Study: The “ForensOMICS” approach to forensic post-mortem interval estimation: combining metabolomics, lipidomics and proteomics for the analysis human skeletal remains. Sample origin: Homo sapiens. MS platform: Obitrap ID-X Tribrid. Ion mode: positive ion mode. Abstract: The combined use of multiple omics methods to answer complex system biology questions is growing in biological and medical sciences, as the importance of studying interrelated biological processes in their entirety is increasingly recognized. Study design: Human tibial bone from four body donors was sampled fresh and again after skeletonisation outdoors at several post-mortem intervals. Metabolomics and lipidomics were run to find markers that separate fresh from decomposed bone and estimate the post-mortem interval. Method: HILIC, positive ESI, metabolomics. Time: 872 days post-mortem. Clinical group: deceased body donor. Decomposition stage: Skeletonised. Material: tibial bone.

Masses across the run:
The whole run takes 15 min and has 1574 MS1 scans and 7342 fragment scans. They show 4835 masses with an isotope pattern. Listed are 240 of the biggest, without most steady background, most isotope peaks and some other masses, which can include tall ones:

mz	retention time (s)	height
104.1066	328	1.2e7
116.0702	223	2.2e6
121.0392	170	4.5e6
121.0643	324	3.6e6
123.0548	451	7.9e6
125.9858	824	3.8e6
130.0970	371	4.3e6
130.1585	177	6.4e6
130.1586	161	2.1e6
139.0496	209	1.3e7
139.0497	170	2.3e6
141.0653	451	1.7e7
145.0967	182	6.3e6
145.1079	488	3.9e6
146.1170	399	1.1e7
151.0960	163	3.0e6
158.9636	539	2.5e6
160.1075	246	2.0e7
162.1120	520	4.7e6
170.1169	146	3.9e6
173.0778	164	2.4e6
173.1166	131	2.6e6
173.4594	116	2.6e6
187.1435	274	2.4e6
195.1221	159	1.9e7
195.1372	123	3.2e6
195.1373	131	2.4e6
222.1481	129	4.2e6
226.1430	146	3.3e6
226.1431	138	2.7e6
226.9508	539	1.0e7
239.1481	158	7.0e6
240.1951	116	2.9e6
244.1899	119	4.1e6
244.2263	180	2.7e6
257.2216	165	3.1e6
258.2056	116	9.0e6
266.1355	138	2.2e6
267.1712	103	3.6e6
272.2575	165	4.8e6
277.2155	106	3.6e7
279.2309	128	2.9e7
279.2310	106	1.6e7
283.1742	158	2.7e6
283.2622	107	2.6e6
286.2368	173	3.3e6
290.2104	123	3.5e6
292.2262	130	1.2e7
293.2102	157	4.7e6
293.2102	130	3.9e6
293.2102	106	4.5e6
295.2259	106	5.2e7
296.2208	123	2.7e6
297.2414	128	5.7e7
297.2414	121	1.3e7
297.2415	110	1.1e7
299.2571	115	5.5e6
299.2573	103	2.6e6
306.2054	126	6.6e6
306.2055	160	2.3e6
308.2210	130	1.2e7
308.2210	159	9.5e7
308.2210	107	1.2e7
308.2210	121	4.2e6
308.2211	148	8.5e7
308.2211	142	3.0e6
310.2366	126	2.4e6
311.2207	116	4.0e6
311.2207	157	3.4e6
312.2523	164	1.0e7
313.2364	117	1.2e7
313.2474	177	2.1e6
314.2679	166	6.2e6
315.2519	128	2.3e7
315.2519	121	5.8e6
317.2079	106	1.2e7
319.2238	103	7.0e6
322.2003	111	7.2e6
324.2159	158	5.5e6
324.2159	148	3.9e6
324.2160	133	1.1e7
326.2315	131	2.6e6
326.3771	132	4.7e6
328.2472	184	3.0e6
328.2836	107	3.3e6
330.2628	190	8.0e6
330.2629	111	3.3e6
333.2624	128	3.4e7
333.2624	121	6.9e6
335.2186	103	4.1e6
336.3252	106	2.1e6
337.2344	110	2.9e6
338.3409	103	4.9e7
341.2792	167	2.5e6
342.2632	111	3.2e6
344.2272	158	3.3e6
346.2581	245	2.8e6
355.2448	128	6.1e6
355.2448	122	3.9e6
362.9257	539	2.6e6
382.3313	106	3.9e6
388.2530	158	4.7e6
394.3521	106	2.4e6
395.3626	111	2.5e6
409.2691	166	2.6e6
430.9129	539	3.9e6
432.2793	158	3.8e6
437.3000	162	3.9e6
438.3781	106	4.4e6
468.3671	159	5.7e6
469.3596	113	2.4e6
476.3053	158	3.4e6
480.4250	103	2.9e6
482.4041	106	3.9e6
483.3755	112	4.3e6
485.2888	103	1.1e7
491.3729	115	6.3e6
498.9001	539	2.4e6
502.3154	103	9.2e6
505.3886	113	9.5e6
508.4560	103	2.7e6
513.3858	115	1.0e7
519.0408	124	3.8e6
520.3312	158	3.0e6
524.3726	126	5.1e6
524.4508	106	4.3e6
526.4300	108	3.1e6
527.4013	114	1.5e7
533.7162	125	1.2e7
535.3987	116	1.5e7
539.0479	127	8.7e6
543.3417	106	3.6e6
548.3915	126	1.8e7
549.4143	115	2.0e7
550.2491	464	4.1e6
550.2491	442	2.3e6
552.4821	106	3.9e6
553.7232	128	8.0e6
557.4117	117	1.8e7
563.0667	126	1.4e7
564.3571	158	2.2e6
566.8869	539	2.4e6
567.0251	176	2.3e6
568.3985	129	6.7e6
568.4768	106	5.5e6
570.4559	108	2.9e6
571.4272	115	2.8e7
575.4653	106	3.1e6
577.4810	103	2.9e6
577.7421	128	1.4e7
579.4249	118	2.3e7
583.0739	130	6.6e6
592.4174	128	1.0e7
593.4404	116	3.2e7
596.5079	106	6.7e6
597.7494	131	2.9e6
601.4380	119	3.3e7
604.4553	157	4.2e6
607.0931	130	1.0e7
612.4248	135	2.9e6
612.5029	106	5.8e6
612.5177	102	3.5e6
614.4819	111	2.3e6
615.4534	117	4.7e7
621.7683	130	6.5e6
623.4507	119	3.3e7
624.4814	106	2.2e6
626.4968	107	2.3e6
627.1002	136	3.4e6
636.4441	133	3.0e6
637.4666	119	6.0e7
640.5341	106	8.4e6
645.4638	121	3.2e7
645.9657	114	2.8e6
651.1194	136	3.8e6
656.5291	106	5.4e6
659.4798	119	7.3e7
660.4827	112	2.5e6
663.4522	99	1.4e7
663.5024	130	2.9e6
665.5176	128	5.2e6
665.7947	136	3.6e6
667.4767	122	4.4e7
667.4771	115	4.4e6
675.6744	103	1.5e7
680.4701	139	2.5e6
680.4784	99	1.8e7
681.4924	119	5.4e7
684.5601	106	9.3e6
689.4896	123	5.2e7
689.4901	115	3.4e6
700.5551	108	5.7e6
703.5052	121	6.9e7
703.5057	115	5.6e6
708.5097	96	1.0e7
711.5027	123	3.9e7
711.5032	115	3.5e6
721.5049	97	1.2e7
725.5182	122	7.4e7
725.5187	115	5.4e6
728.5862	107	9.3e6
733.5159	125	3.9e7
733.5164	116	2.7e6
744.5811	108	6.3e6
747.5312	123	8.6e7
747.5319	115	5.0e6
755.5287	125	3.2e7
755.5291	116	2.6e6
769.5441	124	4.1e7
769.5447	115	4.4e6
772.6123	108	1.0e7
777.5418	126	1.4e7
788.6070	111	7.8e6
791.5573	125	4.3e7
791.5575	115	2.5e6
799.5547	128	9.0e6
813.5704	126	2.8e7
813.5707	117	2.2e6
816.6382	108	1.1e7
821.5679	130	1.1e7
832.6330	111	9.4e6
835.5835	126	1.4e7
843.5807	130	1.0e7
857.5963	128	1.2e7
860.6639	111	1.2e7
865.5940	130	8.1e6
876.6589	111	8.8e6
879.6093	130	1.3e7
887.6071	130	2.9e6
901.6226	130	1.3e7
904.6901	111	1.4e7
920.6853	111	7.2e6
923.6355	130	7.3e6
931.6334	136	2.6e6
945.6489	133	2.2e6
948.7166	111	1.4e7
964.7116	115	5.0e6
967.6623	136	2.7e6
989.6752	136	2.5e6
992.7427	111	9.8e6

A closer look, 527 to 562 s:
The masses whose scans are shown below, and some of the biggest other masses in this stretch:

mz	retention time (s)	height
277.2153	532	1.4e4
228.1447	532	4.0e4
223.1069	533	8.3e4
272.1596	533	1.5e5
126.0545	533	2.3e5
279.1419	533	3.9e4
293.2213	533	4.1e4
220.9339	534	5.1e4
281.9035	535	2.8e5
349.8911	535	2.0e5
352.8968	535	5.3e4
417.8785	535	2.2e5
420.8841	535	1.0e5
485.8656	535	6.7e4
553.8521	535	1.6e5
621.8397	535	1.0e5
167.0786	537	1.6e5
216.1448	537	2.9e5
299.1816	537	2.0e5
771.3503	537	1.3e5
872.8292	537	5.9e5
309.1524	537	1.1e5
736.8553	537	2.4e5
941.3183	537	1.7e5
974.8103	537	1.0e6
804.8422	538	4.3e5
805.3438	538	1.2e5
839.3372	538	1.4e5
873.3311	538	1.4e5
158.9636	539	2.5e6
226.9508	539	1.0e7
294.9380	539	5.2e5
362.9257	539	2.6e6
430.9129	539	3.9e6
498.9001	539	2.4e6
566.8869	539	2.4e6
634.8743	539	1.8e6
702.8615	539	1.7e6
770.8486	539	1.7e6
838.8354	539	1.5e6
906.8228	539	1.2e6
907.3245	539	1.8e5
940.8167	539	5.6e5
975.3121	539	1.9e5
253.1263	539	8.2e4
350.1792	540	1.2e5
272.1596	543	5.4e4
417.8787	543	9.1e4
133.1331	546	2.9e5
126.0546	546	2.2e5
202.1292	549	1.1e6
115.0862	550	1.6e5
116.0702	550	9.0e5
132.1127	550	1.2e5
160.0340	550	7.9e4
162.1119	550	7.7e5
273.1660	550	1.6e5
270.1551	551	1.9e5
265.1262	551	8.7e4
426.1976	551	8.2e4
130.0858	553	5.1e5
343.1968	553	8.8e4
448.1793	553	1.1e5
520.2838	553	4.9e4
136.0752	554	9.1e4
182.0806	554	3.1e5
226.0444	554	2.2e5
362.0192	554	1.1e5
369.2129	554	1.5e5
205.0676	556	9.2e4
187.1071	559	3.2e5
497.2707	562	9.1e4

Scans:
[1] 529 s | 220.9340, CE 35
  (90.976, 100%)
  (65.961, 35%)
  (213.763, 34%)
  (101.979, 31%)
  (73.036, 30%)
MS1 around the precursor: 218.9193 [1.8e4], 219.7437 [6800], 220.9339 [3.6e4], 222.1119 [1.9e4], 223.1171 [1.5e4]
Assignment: Reads as inorganic or metal-containing ion. Confidence 0.65.

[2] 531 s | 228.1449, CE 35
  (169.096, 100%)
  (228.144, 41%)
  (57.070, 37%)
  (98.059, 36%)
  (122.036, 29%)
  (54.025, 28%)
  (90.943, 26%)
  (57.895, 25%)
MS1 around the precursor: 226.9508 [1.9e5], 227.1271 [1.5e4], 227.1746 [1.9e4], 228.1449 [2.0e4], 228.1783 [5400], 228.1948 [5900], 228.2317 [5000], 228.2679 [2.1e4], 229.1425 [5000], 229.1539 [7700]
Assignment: C9H18N5O2+; most likely C9H17N5O2 as [M+H]+. No structure assigned. A better scan would help confirm this. Confidence 0.93. The spectrum may be mixed.
Annotated peaks: 57.070 C4H9+; 98.059 C5H8NO+; 169.096 C8H13N2O2+ (CH5N3 lost); 228.144 C9H18N5O2+ (precursor)
Structure candidates for C9H17N5O2 [M+H]+, most likely first: CC1NC(=O)C(CCCNC(=N)N)NC1=O (in silico): 0.14; other: 0.86

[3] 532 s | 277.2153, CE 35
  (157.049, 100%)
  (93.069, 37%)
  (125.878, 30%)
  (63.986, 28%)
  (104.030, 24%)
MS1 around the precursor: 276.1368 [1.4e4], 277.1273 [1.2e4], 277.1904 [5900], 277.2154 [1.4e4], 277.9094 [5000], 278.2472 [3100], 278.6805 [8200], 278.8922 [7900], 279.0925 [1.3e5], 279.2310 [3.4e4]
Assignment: Tentative composition C18H29O2+. Some main peaks are unassigned, so the spectrum may be mixed. The spectrum may be mixed.

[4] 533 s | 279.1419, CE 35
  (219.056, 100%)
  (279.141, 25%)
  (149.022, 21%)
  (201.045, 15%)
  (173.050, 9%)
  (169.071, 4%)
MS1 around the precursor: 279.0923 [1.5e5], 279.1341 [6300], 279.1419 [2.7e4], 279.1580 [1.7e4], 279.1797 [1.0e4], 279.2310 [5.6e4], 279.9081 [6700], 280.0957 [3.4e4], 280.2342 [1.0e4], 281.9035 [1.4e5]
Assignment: Composition C11H20N4NaO3+; not identified further. Another ion of the same compound would help confirm this. The spectrum may be mixed.

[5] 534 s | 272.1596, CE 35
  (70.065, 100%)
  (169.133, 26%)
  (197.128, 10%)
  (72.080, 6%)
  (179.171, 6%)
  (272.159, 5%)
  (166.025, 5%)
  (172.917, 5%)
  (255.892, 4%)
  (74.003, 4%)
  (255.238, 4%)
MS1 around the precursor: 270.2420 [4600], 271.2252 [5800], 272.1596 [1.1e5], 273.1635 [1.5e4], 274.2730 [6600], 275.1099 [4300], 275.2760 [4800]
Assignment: Likely Pro-Val-Gly, CC(C)C(NC(=O)C1CCCN1)C(=O)NCC(=O)O or a close isomer (C12H21N3O4, [M+H]+). Confidence 0.79.
Annotated peaks: 70.065 C4H8N+; 72.080 C4H10N+; 169.133 C9H17N2O+; 197.128 C10H17N2O2+ (C2H5NO2 lost); 272.159 C12H22N3O4+ (precursor)

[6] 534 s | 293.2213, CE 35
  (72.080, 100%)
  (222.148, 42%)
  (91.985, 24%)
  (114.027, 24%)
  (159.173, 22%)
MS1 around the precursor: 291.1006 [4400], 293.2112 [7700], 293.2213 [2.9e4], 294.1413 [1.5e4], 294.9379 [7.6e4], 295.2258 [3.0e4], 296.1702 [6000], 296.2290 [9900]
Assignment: Tentative composition C17H29N2O2+. Confidence 0.90.
Annotated peaks: 72.080 C4H10N+; 159.173 C10H23O+; 222.148 C13H20NO2+ (C4H9N lost)

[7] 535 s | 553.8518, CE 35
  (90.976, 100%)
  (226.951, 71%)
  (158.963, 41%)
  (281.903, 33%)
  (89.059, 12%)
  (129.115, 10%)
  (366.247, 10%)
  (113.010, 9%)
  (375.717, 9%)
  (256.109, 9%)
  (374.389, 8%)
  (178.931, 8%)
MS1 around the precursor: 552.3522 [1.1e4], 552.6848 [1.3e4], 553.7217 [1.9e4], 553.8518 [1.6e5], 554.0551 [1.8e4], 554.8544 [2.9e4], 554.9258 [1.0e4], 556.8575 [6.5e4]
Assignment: Reads as inorganic or metal-containing ion. Confidence 0.80.

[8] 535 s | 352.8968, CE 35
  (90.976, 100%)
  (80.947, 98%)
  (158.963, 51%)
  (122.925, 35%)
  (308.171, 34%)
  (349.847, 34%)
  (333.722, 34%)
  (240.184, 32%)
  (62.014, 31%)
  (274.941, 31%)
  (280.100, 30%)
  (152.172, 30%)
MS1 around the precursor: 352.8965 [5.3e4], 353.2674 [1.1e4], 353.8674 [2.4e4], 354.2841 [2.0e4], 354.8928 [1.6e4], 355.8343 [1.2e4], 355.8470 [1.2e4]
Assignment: Reads as inorganic or metal-containing ion. Confidence 0.65.

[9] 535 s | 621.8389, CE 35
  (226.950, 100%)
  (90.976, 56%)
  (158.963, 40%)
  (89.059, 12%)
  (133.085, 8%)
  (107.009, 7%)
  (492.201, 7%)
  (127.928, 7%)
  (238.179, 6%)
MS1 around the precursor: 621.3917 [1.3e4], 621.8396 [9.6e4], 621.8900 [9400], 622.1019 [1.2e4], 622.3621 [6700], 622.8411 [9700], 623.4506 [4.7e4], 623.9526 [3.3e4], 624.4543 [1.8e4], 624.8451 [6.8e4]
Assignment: Reads as inorganic or metal-containing ion. Confidence 0.80.

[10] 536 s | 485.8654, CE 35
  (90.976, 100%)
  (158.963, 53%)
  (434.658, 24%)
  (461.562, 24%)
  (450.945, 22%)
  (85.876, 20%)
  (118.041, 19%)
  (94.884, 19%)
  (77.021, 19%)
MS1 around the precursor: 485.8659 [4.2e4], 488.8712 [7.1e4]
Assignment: Reads as inorganic or metal-containing ion. Confidence 0.65.

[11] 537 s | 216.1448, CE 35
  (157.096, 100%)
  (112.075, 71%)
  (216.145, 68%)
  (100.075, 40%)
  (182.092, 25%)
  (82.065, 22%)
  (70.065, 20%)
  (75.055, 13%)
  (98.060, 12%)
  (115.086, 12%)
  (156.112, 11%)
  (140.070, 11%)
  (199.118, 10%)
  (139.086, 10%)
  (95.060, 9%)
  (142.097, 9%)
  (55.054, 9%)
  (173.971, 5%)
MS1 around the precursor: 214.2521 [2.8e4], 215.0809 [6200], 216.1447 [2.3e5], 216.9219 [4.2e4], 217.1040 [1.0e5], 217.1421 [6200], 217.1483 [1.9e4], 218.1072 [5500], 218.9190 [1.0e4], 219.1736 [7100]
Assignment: [M+H]+ of C8H17N5O2, probably NC(=O)CNC(=O)CCCCN=C(N)N. Confidence 0.71. Class: Carboxylic acids and derivatives.
Annotated peaks: 55.054 C4H7+; 70.065 C4H8N+; 75.055 C2H7N2O+; 82.065 C5H8N+; 95.060 C5H7N2+; 98.060 C5H8NO+; 100.075 C5H10NO+; 112.075 C6H10NO+; 115.086 C5H11N2O+; 139.086 C7H11N2O+ (CH7N3O lost); 142.097 C6H12N3O+ (*C(=O)CCCCN=C(N)N); 156.112 C7H14N3O+ (CH4N2O lost); 157.096 C7H13N2O2+ (*CCCCC(=O)NCC(N)=O); 199.118 C8H15N4O2+ (NH3 lost); 216.145 C8H18N5O2+ (precursor)
Structure candidates for C8H17N5O2 [M+H]+, most likely first: NC(=O)CNC(=O)CCCCN=C(N)N: 0.71; NCC(=O)NC(C=O)CCCN=C(N)N: 0.05; other: 0.24

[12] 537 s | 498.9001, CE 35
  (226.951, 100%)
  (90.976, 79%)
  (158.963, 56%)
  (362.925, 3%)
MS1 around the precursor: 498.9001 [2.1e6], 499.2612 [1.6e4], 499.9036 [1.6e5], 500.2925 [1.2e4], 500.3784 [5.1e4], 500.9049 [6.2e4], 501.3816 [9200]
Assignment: Reads as salt cluster ion. Confidence 0.96.

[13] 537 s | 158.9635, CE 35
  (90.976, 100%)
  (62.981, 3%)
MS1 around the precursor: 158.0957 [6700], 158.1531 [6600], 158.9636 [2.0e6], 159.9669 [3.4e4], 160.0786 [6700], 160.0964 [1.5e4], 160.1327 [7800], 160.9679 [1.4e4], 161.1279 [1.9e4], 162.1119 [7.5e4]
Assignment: Reads as salt cluster ion. Confidence 0.65.

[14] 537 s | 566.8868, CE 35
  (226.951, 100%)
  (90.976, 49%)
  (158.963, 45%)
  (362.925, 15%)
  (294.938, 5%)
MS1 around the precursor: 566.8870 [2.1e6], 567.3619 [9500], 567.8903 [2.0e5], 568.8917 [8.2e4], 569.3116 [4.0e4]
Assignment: Reads as salt cluster ion. Confidence 0.80.

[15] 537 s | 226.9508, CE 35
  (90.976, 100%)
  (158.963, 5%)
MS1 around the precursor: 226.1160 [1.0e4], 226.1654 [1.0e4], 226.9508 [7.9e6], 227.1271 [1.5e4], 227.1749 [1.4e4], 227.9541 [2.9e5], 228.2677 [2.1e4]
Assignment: Reads as salt cluster ion. Confidence 0.97.

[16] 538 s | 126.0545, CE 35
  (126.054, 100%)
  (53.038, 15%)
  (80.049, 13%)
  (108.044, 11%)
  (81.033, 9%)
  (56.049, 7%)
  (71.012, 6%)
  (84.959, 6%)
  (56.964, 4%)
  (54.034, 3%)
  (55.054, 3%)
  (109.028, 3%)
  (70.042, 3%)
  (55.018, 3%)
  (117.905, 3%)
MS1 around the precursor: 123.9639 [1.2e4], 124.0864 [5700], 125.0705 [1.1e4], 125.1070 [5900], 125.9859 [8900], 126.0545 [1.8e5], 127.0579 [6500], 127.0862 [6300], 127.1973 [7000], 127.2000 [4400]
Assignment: Composition C6H8NO2+; not identified further. Confidence 1.00.
Annotated peaks: 53.038 C4H5+ (C2H3NO2 lost); 54.034 C3H4N+ (C3H4O2 lost); 55.018 C3H3O+ (C3H5NO lost); 55.054 C4H7+ (C2HNO2 lost); 56.049 C3H6N+ (C3H2O2 lost); 71.012 C3H3O2+ (C3H5N lost); 80.049 C5H6N+ (CH2O2 lost); 81.033 C5H5O+ (CH3NO lost); 108.044 C6H6NO+ (H2O lost); 109.028 C6H5O2+ (NH3 lost); 126.054 C6H8NO2+ (precursor)

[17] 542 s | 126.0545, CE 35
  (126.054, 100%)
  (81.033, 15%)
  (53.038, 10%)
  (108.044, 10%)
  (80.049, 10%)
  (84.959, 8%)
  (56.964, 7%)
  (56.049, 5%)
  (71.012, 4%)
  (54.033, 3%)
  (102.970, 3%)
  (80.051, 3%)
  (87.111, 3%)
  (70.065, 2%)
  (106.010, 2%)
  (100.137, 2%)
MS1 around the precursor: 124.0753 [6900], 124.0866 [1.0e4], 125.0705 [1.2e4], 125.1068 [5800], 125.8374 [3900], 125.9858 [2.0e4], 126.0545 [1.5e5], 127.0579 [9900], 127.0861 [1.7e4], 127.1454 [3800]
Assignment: C6H8NO2+; most likely C6H7NO2 as [M+H]+. No structure assigned. Confidence 0.76.
Annotated peaks: 53.038 C4H5+ (C2H3NO2 lost); 54.033 C3H4N+ (C3H4O2 lost); 56.049 C3H6N+ (C3H2O2 lost); 70.065 C4H8N+ (C2O2 lost); 71.012 C3H3O2+ (C3H5N lost); 80.049 C5H6N+ (CH2O2 lost); 81.033 C5H5O+ (CH3NO lost); 108.044 C6H6NO+ (H2O lost); 126.054 C6H8NO2+ (precursor)
Structure candidates for C6H7NO2 [M+H]+, most likely first: 2-methyl-4H-1,4-oxazepin-5-one, CC1=CNC(=O)C=CO1: 0.05; 5-hydroxy-2-methyl-3H-pyridin-4-one, CC1=NC=C(O)C(=O)C1: 0.04; 5-hydroxy-6-methyl-3H-pyridin-4-one, CC1=C(O)C(=O)CC=N1: 0.03; other: 0.88

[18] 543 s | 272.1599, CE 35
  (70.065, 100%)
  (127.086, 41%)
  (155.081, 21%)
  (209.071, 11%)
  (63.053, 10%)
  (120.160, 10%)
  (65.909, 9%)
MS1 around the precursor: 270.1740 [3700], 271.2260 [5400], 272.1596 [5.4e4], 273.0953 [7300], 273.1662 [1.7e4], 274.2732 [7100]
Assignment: C12H22N3O4+; most likely C12H21N3O4 as [M+H]+. No structure assigned. Confidence 0.98.
Annotated peaks: 70.065 C4H8N+; 127.086 C6H11N2O+; 155.081 C7H11N2O2+
Structure candidates for C12H21N3O4 [M+H]+, most likely first: Gly-Pro-Val, CC(C)C(NC(=O)C1CCCN1C(=O)CN)C(=O)O: 0.25; other: 0.75

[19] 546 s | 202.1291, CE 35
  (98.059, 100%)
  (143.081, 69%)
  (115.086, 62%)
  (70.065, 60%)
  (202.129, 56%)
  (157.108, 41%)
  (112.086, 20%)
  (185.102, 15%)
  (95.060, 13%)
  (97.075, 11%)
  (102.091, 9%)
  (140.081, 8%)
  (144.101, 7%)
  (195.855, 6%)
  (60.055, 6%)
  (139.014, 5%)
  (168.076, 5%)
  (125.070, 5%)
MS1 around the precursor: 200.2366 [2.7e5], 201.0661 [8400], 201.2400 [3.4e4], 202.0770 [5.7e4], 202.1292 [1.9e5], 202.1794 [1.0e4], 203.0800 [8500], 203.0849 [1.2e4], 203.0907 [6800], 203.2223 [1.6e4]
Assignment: C7H16N5O2+; most likely C7H15N5O2 as [M+H]+. No structure assigned. Confidence 0.98.
Annotated peaks: 70.065 C4H8N+; 95.060 C5H7N2+; 97.075 C5H9N2+; 98.059 C5H8NO+; 102.091 C5H12NO+; 112.086 C5H10N3+ (C2H6N2O2 lost); 115.086 C5H11N2O+ (C2H5N3O lost); 125.070 C6H9N2O+ (CH7N3O lost); 140.081 C6H10N3O+ (CH6N2O lost); 143.081 C6H11N2O2+ (CH5N3 lost); 157.108 C6H13N4O+ (CH3NO lost); 185.102 C7H13N4O2+ (NH3 lost); 202.129 C7H16N5O2+ (precursor)
Structure candidates for C7H15N5O2 [M+H]+, most likely first: NC(N)=NCCCC(N)C(=O)NC=O (in silico): 0.08; 5-(diaminomethylideneamino)-2-formamidopentanamide, NC(=O)C(CCCN=C(N)N)NC=O (in silico): 0.07; 2-(diaminomethylideneamino)-5-formamidopentanamide, NC(=O)C(CCCNC=O)N=C(N)N: 0.03; other: 0.82

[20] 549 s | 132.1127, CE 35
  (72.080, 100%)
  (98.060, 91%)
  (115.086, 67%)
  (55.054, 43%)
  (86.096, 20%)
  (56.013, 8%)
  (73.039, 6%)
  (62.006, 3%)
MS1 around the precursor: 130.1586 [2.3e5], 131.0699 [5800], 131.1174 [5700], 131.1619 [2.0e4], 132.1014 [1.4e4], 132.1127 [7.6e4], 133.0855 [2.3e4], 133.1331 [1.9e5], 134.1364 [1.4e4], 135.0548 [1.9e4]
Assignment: Composition C5H14N3O+; not identified further. Confidence 1.00.
Annotated peaks: 55.054 C4H7+ (CH7N3O lost); 56.013 C2H2NO+; 72.080 C4H10N+ (CH4N2O lost); 73.039 C2H5N2O+ (C3H9N lost); 115.086 C5H11N2O+ (NH3 lost)

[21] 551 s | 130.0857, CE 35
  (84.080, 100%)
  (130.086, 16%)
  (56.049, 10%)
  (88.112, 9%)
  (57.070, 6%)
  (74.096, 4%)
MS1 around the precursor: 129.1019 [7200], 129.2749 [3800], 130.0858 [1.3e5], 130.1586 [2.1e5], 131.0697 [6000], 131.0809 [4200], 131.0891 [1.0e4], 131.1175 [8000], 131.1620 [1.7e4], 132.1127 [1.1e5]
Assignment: C6H12NO2+; most likely C6H11NO2 as [M+H]+. No structure assigned. Confidence 0.96.
Annotated peaks: 56.049 C3H6N+ (C3H6O2 lost); 57.070 C4H9+ (C2H3NO2 lost); 74.096 C4H12N+ (C2O2 lost); 84.080 C5H10N+ (CH2O2 lost); 130.086 C6H12NO2+ (precursor)
Structure candidates for C6H11NO2 [M+H]+, most likely first: Pipecolic acid, O=C(O)C1CCCCN1: 0.14; other: 0.86

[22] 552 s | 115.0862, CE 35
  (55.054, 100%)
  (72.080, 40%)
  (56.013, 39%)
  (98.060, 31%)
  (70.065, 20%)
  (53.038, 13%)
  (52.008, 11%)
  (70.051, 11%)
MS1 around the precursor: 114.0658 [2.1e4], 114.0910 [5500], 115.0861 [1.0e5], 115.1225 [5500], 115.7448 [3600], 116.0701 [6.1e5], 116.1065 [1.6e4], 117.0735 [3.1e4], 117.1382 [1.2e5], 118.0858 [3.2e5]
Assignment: Composition C5H11N2O+; not identified further. May be an in-source fragment. Confidence 1.00.
Annotated peaks: 53.038 C4H5+ (CH6N2O lost); 55.054 C4H7+ (CH4N2O lost); 56.013 C2H2NO+ (C3H9N lost); 70.065 C4H8N+ (CH3NO lost); 72.080 C4H10N+ (HNCO lost); 98.060 C5H8NO+ (NH3 lost)

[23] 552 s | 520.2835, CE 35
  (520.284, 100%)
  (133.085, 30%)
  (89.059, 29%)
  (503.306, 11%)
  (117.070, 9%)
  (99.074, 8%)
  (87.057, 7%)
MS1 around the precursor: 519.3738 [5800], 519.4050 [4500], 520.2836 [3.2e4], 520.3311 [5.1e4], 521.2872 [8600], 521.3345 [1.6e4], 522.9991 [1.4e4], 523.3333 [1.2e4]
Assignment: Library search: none. No confident formula. The spectrum may be mixed.

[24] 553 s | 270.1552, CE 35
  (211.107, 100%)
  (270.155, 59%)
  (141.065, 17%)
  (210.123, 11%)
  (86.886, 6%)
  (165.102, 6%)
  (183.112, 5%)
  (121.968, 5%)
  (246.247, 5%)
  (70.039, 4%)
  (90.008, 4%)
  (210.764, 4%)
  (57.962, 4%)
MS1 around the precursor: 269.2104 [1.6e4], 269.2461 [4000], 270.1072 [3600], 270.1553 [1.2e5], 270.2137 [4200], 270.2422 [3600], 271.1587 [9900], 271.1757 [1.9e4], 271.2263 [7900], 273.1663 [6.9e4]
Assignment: C11H20N5O3+; most likely C11H19N5O3 as [M+H]+. No structure assigned. Confidence 0.93.
Annotated peaks: 90.008 C4N3+; 141.065 C6H9N2O2+; 165.102 C9H13N2O+; 183.112 C9H15N2O2+ (C2H5N3O lost); 210.123 C10H16N3O2+ (CH4N2O lost); 211.107 C10H15N2O3+ (CH5N3 lost); 270.155 C11H20N5O3+ (precursor)
Structure candidates for C11H19N5O3 [M+H]+, most likely first: N=C(N)NCCCC1NC(=O)C2CC(O)CN2C1=O (in silico): 0.15; NC(N)=NCCCC1NC2CCC(C(=O)O)N2C1=O (in silico): 0.03; other: 0.82

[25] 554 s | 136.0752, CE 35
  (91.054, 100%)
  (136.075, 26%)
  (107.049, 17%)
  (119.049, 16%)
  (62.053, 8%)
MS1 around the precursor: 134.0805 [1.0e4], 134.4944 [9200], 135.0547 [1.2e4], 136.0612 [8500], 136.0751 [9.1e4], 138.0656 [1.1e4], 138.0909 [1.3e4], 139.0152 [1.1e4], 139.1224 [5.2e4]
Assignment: Composition C8H10NO+; not identified further. May be an in-source fragment. Confidence 1.00.
Annotated peaks: 91.054 C7H7+ (CH3NO lost); 107.049 C7H7O+ (CH3N lost); 119.049 C8H7O+ (NH3 lost); 136.075 C8H10NO+ (precursor)

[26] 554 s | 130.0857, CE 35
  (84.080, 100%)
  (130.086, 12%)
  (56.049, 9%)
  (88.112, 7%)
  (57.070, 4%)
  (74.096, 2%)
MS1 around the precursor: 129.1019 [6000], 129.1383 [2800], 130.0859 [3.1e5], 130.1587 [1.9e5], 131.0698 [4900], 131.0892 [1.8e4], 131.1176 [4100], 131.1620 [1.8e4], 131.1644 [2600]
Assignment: C6H12NO2+; most likely C6H11NO2 as [M+H]+. No structure assigned. Confidence 0.95.
Annotated peaks: 56.049 C3H6N+ (C3H6O2 lost); 84.080 C5H10N+ (CH2O2 lost); 130.086 C6H12NO2+ (precursor)

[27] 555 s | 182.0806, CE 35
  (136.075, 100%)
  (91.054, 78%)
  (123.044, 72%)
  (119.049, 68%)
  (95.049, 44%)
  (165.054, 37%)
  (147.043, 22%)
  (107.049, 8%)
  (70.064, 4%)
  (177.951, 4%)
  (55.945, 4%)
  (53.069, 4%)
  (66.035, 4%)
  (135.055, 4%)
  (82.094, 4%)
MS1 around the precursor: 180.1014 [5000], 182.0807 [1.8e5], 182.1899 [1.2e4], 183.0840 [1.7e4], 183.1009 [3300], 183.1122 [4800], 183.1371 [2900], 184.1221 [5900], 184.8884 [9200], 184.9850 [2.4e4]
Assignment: C9H11NO3, seen as [M+H]+. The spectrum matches Tyrosine, NC(Cc1ccc(O)cc1)C(=O)O (MSI level 2). Stereochemistry is not determined.
Annotated peaks: 91.054 C7H7+ (C2H5NO3 lost); 95.049 C6H7O+ (C3H5NO2 lost); 107.049 C7H7O+ (C2H5NO2 lost); 119.049 C8H7O+ (CH5NO2 lost); 123.044 C7H7O2+ (C2H5NO lost); 136.075 C8H10NO+ (CH2O2 lost); 147.043 C9H7O2+ (H2O + NH3 lost); 165.054 C9H9O3+ (NH3 lost)

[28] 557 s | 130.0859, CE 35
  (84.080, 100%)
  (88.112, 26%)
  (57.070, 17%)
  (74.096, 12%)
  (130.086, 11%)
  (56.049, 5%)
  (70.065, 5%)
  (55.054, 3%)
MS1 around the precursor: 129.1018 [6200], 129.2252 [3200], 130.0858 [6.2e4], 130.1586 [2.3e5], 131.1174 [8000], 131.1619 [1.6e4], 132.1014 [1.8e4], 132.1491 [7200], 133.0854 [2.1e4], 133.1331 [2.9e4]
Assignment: C6H12NO2+; most likely C6H11NO2 as [M+H]+. No structure assigned. Confidence 0.93.
Annotated peaks: 56.049 C3H6N+ (C3H6O2 lost); 57.070 C4H9+ (C2H3NO2 lost); 70.065 C4H8N+ (C2H4O2 lost); 74.096 C4H12N+ (C2O2 lost); 84.080 C5H10N+ (CH2O2 lost); 130.086 C6H12NO2+ (precursor)
Structure candidates for C6H11NO2 [M+H]+, most likely first: 2-iminohexanoic acid, CCCCC(=N)C(=O)O: 0.04; 2-imino-3-methylpentanoic acid, CCC(C)C(=N)C(=O)O: 0.04; Pipecolic acid, O=C(O)C1CCCCN1: 0.03; other: 0.89

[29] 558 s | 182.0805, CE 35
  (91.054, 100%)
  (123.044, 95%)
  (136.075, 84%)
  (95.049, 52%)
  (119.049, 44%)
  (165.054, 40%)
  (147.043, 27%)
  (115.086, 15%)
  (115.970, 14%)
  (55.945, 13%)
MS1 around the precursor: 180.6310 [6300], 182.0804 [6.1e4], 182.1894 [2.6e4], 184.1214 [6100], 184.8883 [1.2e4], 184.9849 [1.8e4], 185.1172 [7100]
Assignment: Level 2: Tyrosine | C9H11NO3 | [M+H]+ | NC(Cc1ccc(O)cc1)C(=O)O.
Annotated peaks: 91.054 C7H7+ (C2H5NO3 lost); 95.049 C6H7O+ (C3H5NO2 lost); 119.049 C8H7O+ (CH5NO2 lost); 123.044 C7H7O2+ (C2H5NO lost); 136.075 C8H10NO+ (CH2O2 lost); 147.043 C9H7O2+ (H2O + NH3 lost); 165.054 C9H9O3+ (NH3 lost)

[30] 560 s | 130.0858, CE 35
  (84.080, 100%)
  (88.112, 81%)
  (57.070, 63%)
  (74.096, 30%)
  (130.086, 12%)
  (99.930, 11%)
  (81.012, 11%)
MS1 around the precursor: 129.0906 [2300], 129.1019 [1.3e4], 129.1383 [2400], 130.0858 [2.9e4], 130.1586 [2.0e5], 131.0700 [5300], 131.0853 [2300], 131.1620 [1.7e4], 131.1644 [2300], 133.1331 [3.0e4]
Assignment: C6H12NO2+; most likely C6H11NO2 as [M+H]+. No structure assigned. Confidence 0.98.
Annotated peaks: 57.070 C4H9+ (C2H3NO2 lost); 74.096 C4H12N+ (C2O2 lost); 84.080 C5H10N+ (CH2O2 lost); 130.086 C6H12NO2+ (precursor)
Structure candidates for C6H11NO2 [M+H]+, most likely first: Pipecolic acid, O=C(O)C1CCCCN1: 0.12; 2-iminohexanoic acid, CCCCC(=N)C(=O)O: 0.04; cycloleucine, NC1(C(=O)O)CCCC1: 0.04; 4-Methyl-2-pyroolidine carboxylic acid, CC1CNC(C(=O)O)C1: 0.04; other: 0.76

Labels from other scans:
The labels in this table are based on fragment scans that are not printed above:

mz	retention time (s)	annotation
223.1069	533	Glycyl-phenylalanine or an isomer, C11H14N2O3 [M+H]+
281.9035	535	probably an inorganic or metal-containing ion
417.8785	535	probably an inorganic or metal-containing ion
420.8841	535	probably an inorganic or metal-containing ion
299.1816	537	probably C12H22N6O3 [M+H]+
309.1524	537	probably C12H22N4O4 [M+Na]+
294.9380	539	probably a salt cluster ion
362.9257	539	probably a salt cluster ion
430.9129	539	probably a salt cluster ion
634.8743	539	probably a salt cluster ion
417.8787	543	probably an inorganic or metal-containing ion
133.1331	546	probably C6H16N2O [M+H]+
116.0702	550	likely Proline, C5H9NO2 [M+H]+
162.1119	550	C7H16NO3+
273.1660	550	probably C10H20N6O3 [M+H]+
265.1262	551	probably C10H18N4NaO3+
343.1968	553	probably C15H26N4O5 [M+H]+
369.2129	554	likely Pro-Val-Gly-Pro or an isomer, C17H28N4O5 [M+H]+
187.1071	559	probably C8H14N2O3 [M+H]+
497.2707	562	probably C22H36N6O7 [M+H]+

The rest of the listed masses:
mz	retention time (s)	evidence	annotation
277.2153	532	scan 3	tentatively C18H29O2+ (the spectrum may be mixed)
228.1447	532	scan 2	probably C9H17N5O2 [M+H]+ (the spectrum may be mixed)
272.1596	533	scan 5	likely Pro-Val-Gly or an isomer, C12H21N3O4 [M+H]+
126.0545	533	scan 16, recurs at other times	C6H8NO2+ (perhaps background, or a peak's tail)
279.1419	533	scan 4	probably C11H20N4NaO3+ (the spectrum may be mixed)
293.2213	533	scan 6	tentatively C17H29N2O2+
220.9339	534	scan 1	probably an inorganic or metal-containing ion
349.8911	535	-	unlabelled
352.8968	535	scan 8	probably an inorganic or metal-containing ion
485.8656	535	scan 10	probably an inorganic or metal-containing ion
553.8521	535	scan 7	probably an inorganic or metal-containing ion
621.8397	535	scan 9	probably an inorganic or metal-containing ion
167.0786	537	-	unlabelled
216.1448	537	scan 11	likely NC(=O)CNC(=O)CCCCN=C(N)N, C8H17N5O2 [M+H]+
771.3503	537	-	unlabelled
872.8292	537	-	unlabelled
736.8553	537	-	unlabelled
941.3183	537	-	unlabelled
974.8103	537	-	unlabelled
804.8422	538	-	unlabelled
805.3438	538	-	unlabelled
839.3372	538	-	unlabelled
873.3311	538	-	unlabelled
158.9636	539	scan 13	probably a salt cluster ion
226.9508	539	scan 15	probably a salt cluster ion
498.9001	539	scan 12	probably a salt cluster ion
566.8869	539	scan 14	probably a salt cluster ion
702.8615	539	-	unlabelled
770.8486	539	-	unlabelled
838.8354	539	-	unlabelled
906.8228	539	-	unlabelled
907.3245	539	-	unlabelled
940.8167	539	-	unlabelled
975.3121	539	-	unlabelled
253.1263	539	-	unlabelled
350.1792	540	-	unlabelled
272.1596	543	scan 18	probably C12H21N3O4 [M+H]+
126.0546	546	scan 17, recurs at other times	probably C6H7NO2 [M+H]+ (perhaps background, or a peak's tail)
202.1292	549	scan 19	probably C7H15N5O2 [M+H]+
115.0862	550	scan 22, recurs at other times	C5H11N2O+ (perhaps background, or a peak's tail)
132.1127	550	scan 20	C5H14N3O+
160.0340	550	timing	probably [M+2Na-H]+ of the molecule that gives 116.0702 (likely Proline)
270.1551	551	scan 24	probably C11H19N5O3 [M+H]+
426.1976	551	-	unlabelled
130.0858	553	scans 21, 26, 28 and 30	probably C6H11NO2 [M+H]+
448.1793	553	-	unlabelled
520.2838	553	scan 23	unlabelled
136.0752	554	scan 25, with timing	C8H10NO+, probably an in-source fragment of the molecule that gives 182.0806 (putatively Tyrosine)
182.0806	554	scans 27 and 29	putatively Tyrosine, C9H11NO3 [M+H]+
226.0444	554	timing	probably [M+2Na-H]+ of the molecule that gives 182.0806 (putatively Tyrosine)
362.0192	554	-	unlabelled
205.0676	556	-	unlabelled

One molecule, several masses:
- At 550 s, 2 masses probably come from one molecule, likely Proline (C5H9NO2): 116.0702 [M+H]+ and 160.0340 [M+2Na-H]+.
- At 554 s, 3 masses probably come from one molecule, putatively Tyrosine (C9H11NO3): 182.0806 [M+H]+, 226.0444 [M+2Na-H]+ and 136.0752 fragment.